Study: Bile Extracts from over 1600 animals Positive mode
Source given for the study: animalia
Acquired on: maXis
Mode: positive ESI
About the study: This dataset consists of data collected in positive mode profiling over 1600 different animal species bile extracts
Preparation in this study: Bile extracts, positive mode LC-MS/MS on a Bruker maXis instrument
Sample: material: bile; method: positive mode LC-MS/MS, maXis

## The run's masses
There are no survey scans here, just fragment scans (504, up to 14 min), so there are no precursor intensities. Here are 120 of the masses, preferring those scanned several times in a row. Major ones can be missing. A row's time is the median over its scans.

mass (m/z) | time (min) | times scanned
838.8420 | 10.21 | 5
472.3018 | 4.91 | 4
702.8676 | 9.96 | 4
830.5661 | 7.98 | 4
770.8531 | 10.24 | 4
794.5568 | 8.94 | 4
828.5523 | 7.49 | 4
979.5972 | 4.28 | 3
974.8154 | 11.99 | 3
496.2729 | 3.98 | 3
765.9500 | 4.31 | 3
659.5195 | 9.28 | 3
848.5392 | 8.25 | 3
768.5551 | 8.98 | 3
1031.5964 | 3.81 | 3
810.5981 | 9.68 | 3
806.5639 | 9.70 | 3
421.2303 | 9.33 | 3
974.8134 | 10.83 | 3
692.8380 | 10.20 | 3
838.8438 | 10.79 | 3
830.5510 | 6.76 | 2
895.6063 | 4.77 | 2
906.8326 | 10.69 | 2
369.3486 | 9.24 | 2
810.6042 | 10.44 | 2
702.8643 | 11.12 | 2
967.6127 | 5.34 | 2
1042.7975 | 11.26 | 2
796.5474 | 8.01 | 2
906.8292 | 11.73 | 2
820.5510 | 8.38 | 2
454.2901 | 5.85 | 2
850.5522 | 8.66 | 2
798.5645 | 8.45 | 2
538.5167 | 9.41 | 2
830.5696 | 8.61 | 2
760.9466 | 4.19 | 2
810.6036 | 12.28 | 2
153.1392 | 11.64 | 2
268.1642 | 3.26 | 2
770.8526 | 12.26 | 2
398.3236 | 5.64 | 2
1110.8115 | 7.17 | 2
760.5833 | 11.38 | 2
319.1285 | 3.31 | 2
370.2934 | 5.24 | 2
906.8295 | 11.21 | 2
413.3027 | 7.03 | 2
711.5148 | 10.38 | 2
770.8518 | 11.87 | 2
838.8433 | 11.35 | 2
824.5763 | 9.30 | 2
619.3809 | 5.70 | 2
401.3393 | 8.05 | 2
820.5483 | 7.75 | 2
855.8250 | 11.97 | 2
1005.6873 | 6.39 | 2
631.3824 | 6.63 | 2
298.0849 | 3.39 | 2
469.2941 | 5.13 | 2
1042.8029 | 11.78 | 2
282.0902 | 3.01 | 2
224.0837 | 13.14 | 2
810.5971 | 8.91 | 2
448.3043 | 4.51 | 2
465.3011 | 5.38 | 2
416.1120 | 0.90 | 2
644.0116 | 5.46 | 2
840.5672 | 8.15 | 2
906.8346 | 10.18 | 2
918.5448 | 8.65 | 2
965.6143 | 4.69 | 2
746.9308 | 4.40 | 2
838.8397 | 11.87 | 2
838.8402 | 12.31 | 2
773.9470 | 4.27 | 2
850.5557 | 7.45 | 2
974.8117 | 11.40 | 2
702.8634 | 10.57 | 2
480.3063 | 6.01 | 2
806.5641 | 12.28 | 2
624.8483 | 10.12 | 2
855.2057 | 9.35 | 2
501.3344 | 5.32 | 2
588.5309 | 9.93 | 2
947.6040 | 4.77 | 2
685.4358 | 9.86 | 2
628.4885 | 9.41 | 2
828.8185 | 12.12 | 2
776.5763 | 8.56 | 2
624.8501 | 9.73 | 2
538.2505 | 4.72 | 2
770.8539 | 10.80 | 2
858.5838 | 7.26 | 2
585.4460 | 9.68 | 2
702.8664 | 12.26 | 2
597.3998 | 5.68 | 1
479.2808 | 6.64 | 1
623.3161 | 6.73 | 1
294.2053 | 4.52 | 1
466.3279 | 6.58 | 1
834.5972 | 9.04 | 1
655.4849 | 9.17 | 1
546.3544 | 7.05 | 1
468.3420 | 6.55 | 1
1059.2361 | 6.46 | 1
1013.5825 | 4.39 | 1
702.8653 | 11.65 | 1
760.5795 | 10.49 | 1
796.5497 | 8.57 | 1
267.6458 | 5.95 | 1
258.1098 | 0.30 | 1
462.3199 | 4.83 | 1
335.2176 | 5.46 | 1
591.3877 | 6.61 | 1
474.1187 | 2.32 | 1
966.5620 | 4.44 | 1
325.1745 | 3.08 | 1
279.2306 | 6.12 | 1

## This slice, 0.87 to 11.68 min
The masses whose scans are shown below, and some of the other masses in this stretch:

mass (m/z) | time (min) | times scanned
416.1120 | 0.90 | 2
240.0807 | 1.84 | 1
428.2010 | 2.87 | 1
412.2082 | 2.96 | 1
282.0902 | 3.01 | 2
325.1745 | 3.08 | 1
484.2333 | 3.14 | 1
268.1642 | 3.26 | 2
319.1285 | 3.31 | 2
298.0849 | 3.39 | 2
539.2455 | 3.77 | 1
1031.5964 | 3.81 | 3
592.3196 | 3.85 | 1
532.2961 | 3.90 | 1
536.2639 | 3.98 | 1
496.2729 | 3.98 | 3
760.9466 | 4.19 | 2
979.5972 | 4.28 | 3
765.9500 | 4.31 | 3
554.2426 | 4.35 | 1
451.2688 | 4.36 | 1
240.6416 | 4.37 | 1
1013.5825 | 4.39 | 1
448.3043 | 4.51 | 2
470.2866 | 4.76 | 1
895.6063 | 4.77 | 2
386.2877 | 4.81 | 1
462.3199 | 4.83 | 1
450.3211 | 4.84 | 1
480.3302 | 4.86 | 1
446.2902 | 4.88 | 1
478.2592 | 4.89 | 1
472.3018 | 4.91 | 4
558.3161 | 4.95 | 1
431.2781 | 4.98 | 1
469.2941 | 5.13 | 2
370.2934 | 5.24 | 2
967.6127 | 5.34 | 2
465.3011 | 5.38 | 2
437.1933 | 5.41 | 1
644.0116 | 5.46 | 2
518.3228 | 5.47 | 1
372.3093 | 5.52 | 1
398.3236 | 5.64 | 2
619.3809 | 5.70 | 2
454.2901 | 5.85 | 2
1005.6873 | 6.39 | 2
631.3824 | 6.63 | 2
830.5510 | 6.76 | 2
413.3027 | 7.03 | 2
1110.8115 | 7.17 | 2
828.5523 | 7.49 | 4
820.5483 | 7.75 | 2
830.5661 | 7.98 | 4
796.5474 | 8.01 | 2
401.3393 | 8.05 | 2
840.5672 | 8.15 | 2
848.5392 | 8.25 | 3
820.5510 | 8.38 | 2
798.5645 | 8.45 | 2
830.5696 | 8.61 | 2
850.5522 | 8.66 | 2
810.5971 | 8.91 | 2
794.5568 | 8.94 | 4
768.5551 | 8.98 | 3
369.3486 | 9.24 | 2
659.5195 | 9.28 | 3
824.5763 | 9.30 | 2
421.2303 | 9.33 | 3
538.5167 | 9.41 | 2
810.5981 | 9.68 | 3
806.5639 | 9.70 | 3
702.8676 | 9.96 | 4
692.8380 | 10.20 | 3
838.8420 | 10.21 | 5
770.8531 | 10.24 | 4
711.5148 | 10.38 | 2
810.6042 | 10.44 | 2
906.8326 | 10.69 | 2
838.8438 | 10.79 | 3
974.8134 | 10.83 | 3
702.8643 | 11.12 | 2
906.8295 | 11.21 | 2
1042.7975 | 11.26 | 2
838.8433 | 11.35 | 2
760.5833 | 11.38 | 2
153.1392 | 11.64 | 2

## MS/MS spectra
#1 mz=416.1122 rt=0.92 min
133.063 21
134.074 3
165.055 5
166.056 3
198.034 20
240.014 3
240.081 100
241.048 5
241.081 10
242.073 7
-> Neutral losses: C6H8O6 to 240.081. Ranked ion formulas (unconfirmed): C16H22N3O8S+ 0.14. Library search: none.

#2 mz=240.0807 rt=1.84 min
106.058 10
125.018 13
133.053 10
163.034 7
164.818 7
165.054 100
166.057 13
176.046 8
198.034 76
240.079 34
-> Neutral losses: C3H6 to 198.034. Ranked ion formulas (unconfirmed): C10H14N3O2S+ 0.09. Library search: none.

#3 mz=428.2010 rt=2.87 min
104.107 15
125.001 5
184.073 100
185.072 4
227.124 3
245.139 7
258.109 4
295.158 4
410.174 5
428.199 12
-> Likely the lipid LPC 9:1;O2 (C17H34NO9P, [M+H]+). Estimated probability 0.76.
Assigned peaks:
- 428.199 = precursor
- 245.139 = C12H21O5+
- 125.001 = C2H6O4P+
- 104.107 = C5H14NO+

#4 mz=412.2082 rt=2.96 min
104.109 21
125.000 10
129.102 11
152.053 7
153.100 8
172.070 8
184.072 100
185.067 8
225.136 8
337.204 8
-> A weak lead: LPC 9:1;O, C17H34NO8P, [M+H]+. A better scan would help confirm this. Estimated probability 0.90.
Assigned peaks:
- 125.000 = C2H6O4P+

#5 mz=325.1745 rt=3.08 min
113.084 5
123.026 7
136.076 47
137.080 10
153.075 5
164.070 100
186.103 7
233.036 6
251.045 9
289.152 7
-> By mass alone: 136.076 C8H10NO+. Ranked ion formulas (unconfirmed): C16H25N2O5+ 0.22. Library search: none.

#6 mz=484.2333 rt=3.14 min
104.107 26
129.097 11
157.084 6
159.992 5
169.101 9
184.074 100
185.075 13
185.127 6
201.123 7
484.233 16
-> A weak lead: PC 12:1;O2, C20H38NO10P, [M+H]+. A better scan would help confirm this. Estimated probability 0.55.
Assigned peaks:
- 484.233 = precursor
- 169.101 = C13H13+
- 157.084 = C8H13O3+
- 104.107 = C5H14NO+

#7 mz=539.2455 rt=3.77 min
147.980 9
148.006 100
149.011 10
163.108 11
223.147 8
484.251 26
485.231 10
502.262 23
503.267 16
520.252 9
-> The ion is C27H39O11+. A better scan would help confirm this. Much of the strong signal is not assigned to this ion.

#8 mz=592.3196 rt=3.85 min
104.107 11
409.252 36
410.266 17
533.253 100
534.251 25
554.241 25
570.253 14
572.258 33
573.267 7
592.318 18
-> The ion is C26H52NNaO10P+. This ion alone may not settle the call.

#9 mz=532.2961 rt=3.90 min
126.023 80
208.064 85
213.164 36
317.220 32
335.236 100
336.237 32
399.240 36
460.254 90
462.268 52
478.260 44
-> Ion C26H46NO8S+, likely [M+H]+ of C26H45NO8S; structure open. Estimated probability 0.87. Class: Steroids and steroid derivatives. A better scan would help confirm this.
Assigned peaks:
- 478.260 = C26H40NO5S+
- 460.254 = C26H38NO4S+
- 335.236 = C24H31O+
- 213.164 = C16H21+
- 208.064 = C7H14NO4S+
- 126.023 = C2H8NO3S+

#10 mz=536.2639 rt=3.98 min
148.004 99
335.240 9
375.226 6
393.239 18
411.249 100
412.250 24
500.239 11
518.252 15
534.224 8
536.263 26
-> [M+Na]+ of C26H43NO7S; a weak lead is CC(CCC(=O)NCCS(=O)(=O)O)C1CCC2C3C(O)CC4CC(O)CCC4(C)C3CC(=O)C12C or something close to it. Estimated probability 0.60. Class: Steroids and steroid derivatives.
Assigned peaks:
- 536.263 = precursor
- 518.252 = C26H41NNaO6S+
- 411.249 = C24H36NaO4+

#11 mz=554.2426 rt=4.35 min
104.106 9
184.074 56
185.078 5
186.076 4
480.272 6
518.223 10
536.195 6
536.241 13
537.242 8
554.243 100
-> Neutral losses: 2 H2O to 518.223. By mass alone: 104.106 C5H14NO+. No formula scored well. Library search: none.

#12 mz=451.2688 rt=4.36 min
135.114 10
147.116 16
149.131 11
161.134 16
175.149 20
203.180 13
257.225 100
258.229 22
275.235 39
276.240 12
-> Ion C25H39O7+, likely [M+H]+ of C25H38O7; structure open. Estimated probability 0.80.
Assigned peaks:
- 275.235 = C19H31O+
- 257.225 = C19H29+
- 203.180 = C15H23+
- 175.149 = C13H19+
- 161.134 = C12H17+
- 149.131 = C11H17+
- 147.116 = C11H15+

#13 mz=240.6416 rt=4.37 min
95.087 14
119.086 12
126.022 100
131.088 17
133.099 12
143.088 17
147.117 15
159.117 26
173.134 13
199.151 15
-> No formula scored well. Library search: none.

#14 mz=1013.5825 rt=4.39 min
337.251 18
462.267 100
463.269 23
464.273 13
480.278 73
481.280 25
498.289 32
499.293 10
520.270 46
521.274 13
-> Ion formula probably C52H89N2O13S2+. This ion alone may not settle the call. Estimated probability 0.83.

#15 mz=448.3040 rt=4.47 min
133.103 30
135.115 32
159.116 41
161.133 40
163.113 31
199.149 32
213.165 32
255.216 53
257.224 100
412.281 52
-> Ion formula probably C26H42NO5+. Estimated probability 0.79. Class: Steroids and steroid derivatives.
Structure candidates for C26H41NO5 [M+H]+, most likely first:
- CC(=CCC(=O)NCC(=O)O)C1CCC2C3C(O)CC4CC(O)CCC4(C)C3CCC12C (in silico) (0.13)
- not listed (0.87)
Assigned peaks:
- 412.281 = C26H38NO3+
- 257.224 = C19H29+
- 213.165 = C16H21+
- 199.149 = C15H19+
- 161.133 = C12H17+
- 159.116 = C12H15+

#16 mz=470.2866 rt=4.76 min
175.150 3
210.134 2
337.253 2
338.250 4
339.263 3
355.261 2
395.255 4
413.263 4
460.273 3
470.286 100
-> Ion formula probably C26H41NNaO5+. This ion alone may not settle the call. Estimated probability 0.66.
Assigned peaks:
- 470.286 = precursor
- 413.263 = C24H38NaO4+
- 395.255 = C24H36NaO3+
- 339.263 = C22H36NaO+
- 337.253 = C24H33O+
- 210.134 = C8H20NO5+

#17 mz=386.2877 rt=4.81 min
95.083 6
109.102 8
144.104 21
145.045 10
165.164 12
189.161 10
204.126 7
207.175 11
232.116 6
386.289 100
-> Ion formula probably C21H40NO5+. A better scan would help confirm this.

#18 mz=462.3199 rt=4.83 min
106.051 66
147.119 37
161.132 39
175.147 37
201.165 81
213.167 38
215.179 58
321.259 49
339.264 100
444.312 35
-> The ion is C27H44NO5+. Estimated probability 0.99. Class: Steroids and steroid derivatives.
Structure candidates, most likely first:
- CC(CCC(=O)NC(CO)C(=O)O)C1CCC2C3CC=C4CC(O)CCC4(C)C3CCC12C as [M+H]+ (0.20)
- Ser-CDCA, CC(CCC(=O)NC(CO)C(=O)O)C1CCC2C3C(O)CC4CC(O)CCC4(C)C3CCC12C as [M+H-H2O]+ (0.04)
- not listed (0.76)
Assigned peaks:
- 444.312 = C27H42NO4+
- 321.259 = C24H33+
- 215.179 = C16H23+
- 201.165 = C15H21+
- 175.147 = C13H19+
- 161.132 = C12H17+
- 106.051 = C3H8NO3+

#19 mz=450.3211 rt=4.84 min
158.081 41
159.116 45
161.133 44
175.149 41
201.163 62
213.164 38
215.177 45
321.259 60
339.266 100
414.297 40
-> [M+H]+ of C26H43NO5, probably Glycoursodeoxycholic acid, CC(CCC(=O)NCC(=O)O)C1CCC2C3C(O)CC4CC(O)CCC4(C)C3CCC12C. Estimated probability 0.80. Class: Steroids and steroid derivatives.
Structure candidates for C26H43NO5 [M+H]+, most likely first:
- Glycoursodeoxycholic acid, CC(CCC(=O)NCC(=O)O)C1CCC2C3C(O)CC4CC(O)CCC4(C)C3CCC12C (0.80)
- glycodeoxycholic acid, CC(CCC(=O)NCC(=O)O)C1CCC2C3CCC4CC(O)CCC4(C)C3CC(O)C12C (0.03)
- not listed (0.17)
Assigned peaks:
- 414.297 = C26H40NO3+
- 339.266 = C24H35O+
- 321.259 = C24H33+
- 215.177 = C16H23+
- 213.164 = C16H21+
- 201.163 = C15H21+
- 161.133 = C12H17+
- 159.116 = C12H15+
- 158.081 = C7H12NO3+ (piece *C(C)CCC(=O)NCC(=O)O)

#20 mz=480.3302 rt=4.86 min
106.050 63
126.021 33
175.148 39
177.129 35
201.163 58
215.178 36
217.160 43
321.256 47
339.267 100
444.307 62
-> Level 3: C27H45NO6 | [M+H]+ | Ser-CDCA or isomer | CC(CCC(=O)NC(CO)C(=O)O)C1CCC2C3C(O)CC4CC(O)CCC4(C)C3CCC12C Ambiguous: Ser-HDCA (CC(CCC(=O)NC(CO)C(=O)O)C1CCC2C3CC(O)C4CC(O)CCC4(C)C3CCC12C) fits too.
Assigned peaks:
- 444.307 = C27H42NO4+
- 339.267 = C24H35O+
- 321.256 = C24H33+
- 217.160 = C15H21O+
- 215.178 = C16H23+
- 201.163 = C15H21+
- 175.148 = C13H19+
- 106.050 = C3H8NO3+

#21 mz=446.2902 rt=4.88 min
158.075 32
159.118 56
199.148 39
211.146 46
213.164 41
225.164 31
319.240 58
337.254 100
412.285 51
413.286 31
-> The ion is C26H40NO5+. A better scan would help confirm this.

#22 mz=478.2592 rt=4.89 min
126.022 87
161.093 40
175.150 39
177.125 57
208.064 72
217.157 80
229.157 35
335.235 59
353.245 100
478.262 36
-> Ion C26H40NO5S+, likely [M+H]+ of C26H39NO5S; structure open. Estimated probability 0.88. Class: Steroids and steroid derivatives.
Structure candidates, most likely first:
- CC(CCC(=O)NCCS(=O)(=O)O)C1CCC2C3C=CC4=CC(=O)CCC4(C)C3CCC12C as [M+H]+ (in silico) (0.17)
- CC(CCC(=O)NCCS(=O)(=O)O)C1CCC2C3C(O)CC4=CC(=O)CCC4(C)C3CCC12C as [M+H-H2O]+ (0.06)
- not listed (0.77)
Assigned peaks:
- 478.262 = precursor
- 353.245 = C24H33O2+
- 335.235 = C24H31O+
- 229.157 = C16H21O+
- 217.157 = C15H21O+
- 208.064 = C7H14NO4S+
- 175.150 = C10H23S+
- 126.022 = C2H8NO3S+

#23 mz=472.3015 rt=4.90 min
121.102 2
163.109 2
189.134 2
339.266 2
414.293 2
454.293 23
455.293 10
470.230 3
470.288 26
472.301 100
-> Elutes with scan 19, and together they fit one molecule, C26H43NO5, as [M+H]+ there and [M+Na]+ here. The ion is then C26H43NNaO5+.

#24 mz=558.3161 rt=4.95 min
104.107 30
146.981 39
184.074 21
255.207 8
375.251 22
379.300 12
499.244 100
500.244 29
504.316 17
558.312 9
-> Likely the lipid PC 18:1 (C26H50NO8P, [M+Na]+). Estimated probability 0.89.
Assigned peaks:
- 558.312 = precursor
- 499.244 = C23H41NaO8P+
- 146.981 = C2H5NaO4P+
- 104.107 = C5H14NO+

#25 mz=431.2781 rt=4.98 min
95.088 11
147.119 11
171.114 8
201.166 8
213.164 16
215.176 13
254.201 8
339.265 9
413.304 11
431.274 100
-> Ion formula probably C24H40NaO5+. A better scan would help confirm this.

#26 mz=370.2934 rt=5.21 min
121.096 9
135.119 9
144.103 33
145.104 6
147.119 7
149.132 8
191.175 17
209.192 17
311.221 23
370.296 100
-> The ion is C21H40NO4+.

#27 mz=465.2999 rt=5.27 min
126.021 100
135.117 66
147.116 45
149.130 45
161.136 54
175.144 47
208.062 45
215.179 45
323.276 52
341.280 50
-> Ion C27H45O4S+, likely [M+H-2H2O]+ of C27H48O6S; structure open. A better scan would help confirm this. Estimated probability 0.70.
Structure candidates for C27H48O6S [M+H-2H2O]+, most likely first:
- CC(C)C(CCC(C)C1CCC2C3C(O)CC4CC(O)CCC4(C)C3CCC12C)OS(=O)(=O)O (0.12)
- CC(CCCC(C)C1CCC2C3C(O)CC4CC(O)CCC4(C)C3CCC12C)COS(=O)(=O)O (in silico) (0.06)
- not listed (0.82)
Assigned peaks:
- 323.276 = C21H39S+
- 215.179 = C16H23+
- 161.136 = C9H21S+
- 147.116 = C11H15+
- 135.117 = C10H15+

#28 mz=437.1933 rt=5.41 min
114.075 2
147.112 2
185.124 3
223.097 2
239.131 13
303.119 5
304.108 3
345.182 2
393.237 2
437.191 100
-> Ion formula probably C24H30NaO6+. A better scan would help confirm this.

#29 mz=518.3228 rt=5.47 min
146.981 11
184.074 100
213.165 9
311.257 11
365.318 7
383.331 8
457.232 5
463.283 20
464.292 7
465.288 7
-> A weak lead: LPC 18:3, C26H48NO7P, [M+H]+. Estimated probability 0.60.
Assigned peaks:
- 464.292 = C26H43NO4P+
- 463.283 = C23H44O7P+
- 365.318 = C20H46O3P+
- 311.257 = C19H35O3+
- 213.165 = C16H21+

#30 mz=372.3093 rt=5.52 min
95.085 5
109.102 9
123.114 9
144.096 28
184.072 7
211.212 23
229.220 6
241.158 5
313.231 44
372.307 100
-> Ion formula probably C21H42NO4+.

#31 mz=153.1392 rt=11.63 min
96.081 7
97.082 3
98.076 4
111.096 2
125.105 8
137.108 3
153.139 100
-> The ion is C9H17N2+.

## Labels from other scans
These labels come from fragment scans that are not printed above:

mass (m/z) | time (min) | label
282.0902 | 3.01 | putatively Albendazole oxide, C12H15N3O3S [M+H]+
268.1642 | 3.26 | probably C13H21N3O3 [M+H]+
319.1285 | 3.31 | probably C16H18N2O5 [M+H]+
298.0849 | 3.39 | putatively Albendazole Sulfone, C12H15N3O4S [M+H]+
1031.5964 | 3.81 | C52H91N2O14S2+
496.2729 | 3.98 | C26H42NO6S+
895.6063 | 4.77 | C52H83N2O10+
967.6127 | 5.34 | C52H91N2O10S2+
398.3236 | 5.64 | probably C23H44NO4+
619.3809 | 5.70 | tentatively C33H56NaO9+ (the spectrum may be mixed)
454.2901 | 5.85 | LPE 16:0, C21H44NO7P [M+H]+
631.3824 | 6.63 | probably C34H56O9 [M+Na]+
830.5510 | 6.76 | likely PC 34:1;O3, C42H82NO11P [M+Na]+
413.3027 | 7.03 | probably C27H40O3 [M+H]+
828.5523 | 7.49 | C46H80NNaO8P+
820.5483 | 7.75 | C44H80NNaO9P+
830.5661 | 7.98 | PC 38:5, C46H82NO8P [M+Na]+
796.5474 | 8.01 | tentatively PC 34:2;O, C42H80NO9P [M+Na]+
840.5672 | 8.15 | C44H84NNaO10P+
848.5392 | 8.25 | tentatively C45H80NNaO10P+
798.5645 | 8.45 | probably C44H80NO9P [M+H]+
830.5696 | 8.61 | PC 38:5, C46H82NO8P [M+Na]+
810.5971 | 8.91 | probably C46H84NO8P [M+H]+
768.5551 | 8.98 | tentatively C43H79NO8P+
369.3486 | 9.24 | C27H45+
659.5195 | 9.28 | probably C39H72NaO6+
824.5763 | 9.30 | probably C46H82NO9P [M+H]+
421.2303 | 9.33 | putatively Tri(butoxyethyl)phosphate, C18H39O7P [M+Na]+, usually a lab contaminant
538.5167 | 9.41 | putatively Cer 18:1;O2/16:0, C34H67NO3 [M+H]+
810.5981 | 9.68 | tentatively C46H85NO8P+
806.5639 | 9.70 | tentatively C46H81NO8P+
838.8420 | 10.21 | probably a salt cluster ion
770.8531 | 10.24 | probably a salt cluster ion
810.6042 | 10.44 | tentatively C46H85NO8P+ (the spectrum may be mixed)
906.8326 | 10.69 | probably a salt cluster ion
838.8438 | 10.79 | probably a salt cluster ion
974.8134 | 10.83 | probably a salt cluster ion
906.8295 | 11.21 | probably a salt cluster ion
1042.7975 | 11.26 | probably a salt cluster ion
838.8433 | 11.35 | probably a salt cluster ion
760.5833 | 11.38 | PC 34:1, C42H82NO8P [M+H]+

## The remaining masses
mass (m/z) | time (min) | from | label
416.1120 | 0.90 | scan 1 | unknown
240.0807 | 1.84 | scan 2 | unknown
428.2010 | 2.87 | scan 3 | likely LPC 9:1;O2, C17H34NO9P [M+H]+
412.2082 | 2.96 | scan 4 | tentatively LPC 9:1;O, C17H34NO8P [M+H]+
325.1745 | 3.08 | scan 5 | unknown
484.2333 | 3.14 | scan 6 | tentatively PC 12:1;O2, C20H38NO10P [M+H]+
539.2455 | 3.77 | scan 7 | probably C27H39O11+ (the spectrum may be mixed)
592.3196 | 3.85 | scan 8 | probably C26H52NNaO10P+
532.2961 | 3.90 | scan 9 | probably C26H45NO8S [M+H]+
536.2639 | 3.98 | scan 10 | tentatively CC(CCC(=O)NCCS(=O)(=O)O)C1CCC2C3C(O)CC4CC(O)CCC4(C)C3CC(=O)C12C or an isomer, C26H43NO7S [M+Na]+
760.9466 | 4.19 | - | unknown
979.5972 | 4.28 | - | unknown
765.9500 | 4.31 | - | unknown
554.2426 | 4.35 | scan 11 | unknown
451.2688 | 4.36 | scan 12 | probably C25H38O7 [M+H]+
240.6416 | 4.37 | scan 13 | unknown
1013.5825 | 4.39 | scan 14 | tentatively C52H89N2O13S2+
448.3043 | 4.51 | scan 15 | tentatively C26H42NO5+
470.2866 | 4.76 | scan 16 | tentatively C26H41NNaO5+
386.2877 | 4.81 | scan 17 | tentatively C21H40NO5+
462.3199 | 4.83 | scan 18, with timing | probably [M+H-H2O]+ of the molecule that gives 480.3302 (tentatively Ser-CDCA or an isomer)
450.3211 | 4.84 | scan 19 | likely Glycoursodeoxycholic acid, C26H43NO5 [M+H]+
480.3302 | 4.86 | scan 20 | tentatively Ser-CDCA or an isomer, C27H45NO6 [M+H]+
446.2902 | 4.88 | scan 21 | probably C26H40NO5+
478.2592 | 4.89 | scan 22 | probably C26H39NO5S [M+H]+
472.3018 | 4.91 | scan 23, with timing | probably [M+Na]+ of the molecule that gives 450.3211 (likely Glycoursodeoxycholic acid)
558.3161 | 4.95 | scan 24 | likely PC 18:1, C26H50NO8P [M+Na]+
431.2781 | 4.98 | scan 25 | tentatively C24H40NaO5+
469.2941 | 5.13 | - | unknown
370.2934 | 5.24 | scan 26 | probably C21H40NO4+
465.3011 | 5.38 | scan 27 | probably C27H48O6S [M+H-2H2O]+
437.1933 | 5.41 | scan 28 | tentatively C24H30NaO6+
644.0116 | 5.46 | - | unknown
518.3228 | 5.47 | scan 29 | tentatively LPC 18:3, C26H48NO7P [M+H]+
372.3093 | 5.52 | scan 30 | tentatively C21H42NO4+
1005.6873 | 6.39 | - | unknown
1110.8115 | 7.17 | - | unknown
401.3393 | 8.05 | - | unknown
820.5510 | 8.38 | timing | probably [M+Na]+ of the molecule that gives 798.5645 (C44H80NO9P)
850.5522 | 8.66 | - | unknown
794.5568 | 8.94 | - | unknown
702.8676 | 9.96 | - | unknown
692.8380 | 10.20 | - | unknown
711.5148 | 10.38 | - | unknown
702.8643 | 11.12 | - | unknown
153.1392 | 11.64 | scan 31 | probably C9H17N2+

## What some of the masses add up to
- At 4.84 min, 2 masses probably come from one molecule, likely Glycoursodeoxycholic acid (C26H43NO5): 450.3211 [M+H]+ and 472.3018 [M+Na]+.
- At 4.86 min, 2 masses probably come from one molecule, tentatively Ser-CDCA or an isomer (C27H45NO6): 480.3302 [M+H]+ and 462.3199 [M+H-H2O]+.
- At 8.45 min, 2 masses probably come from one molecule, C44H80NO9P: 798.5645 [M+H]+ and 820.5510 [M+Na]+.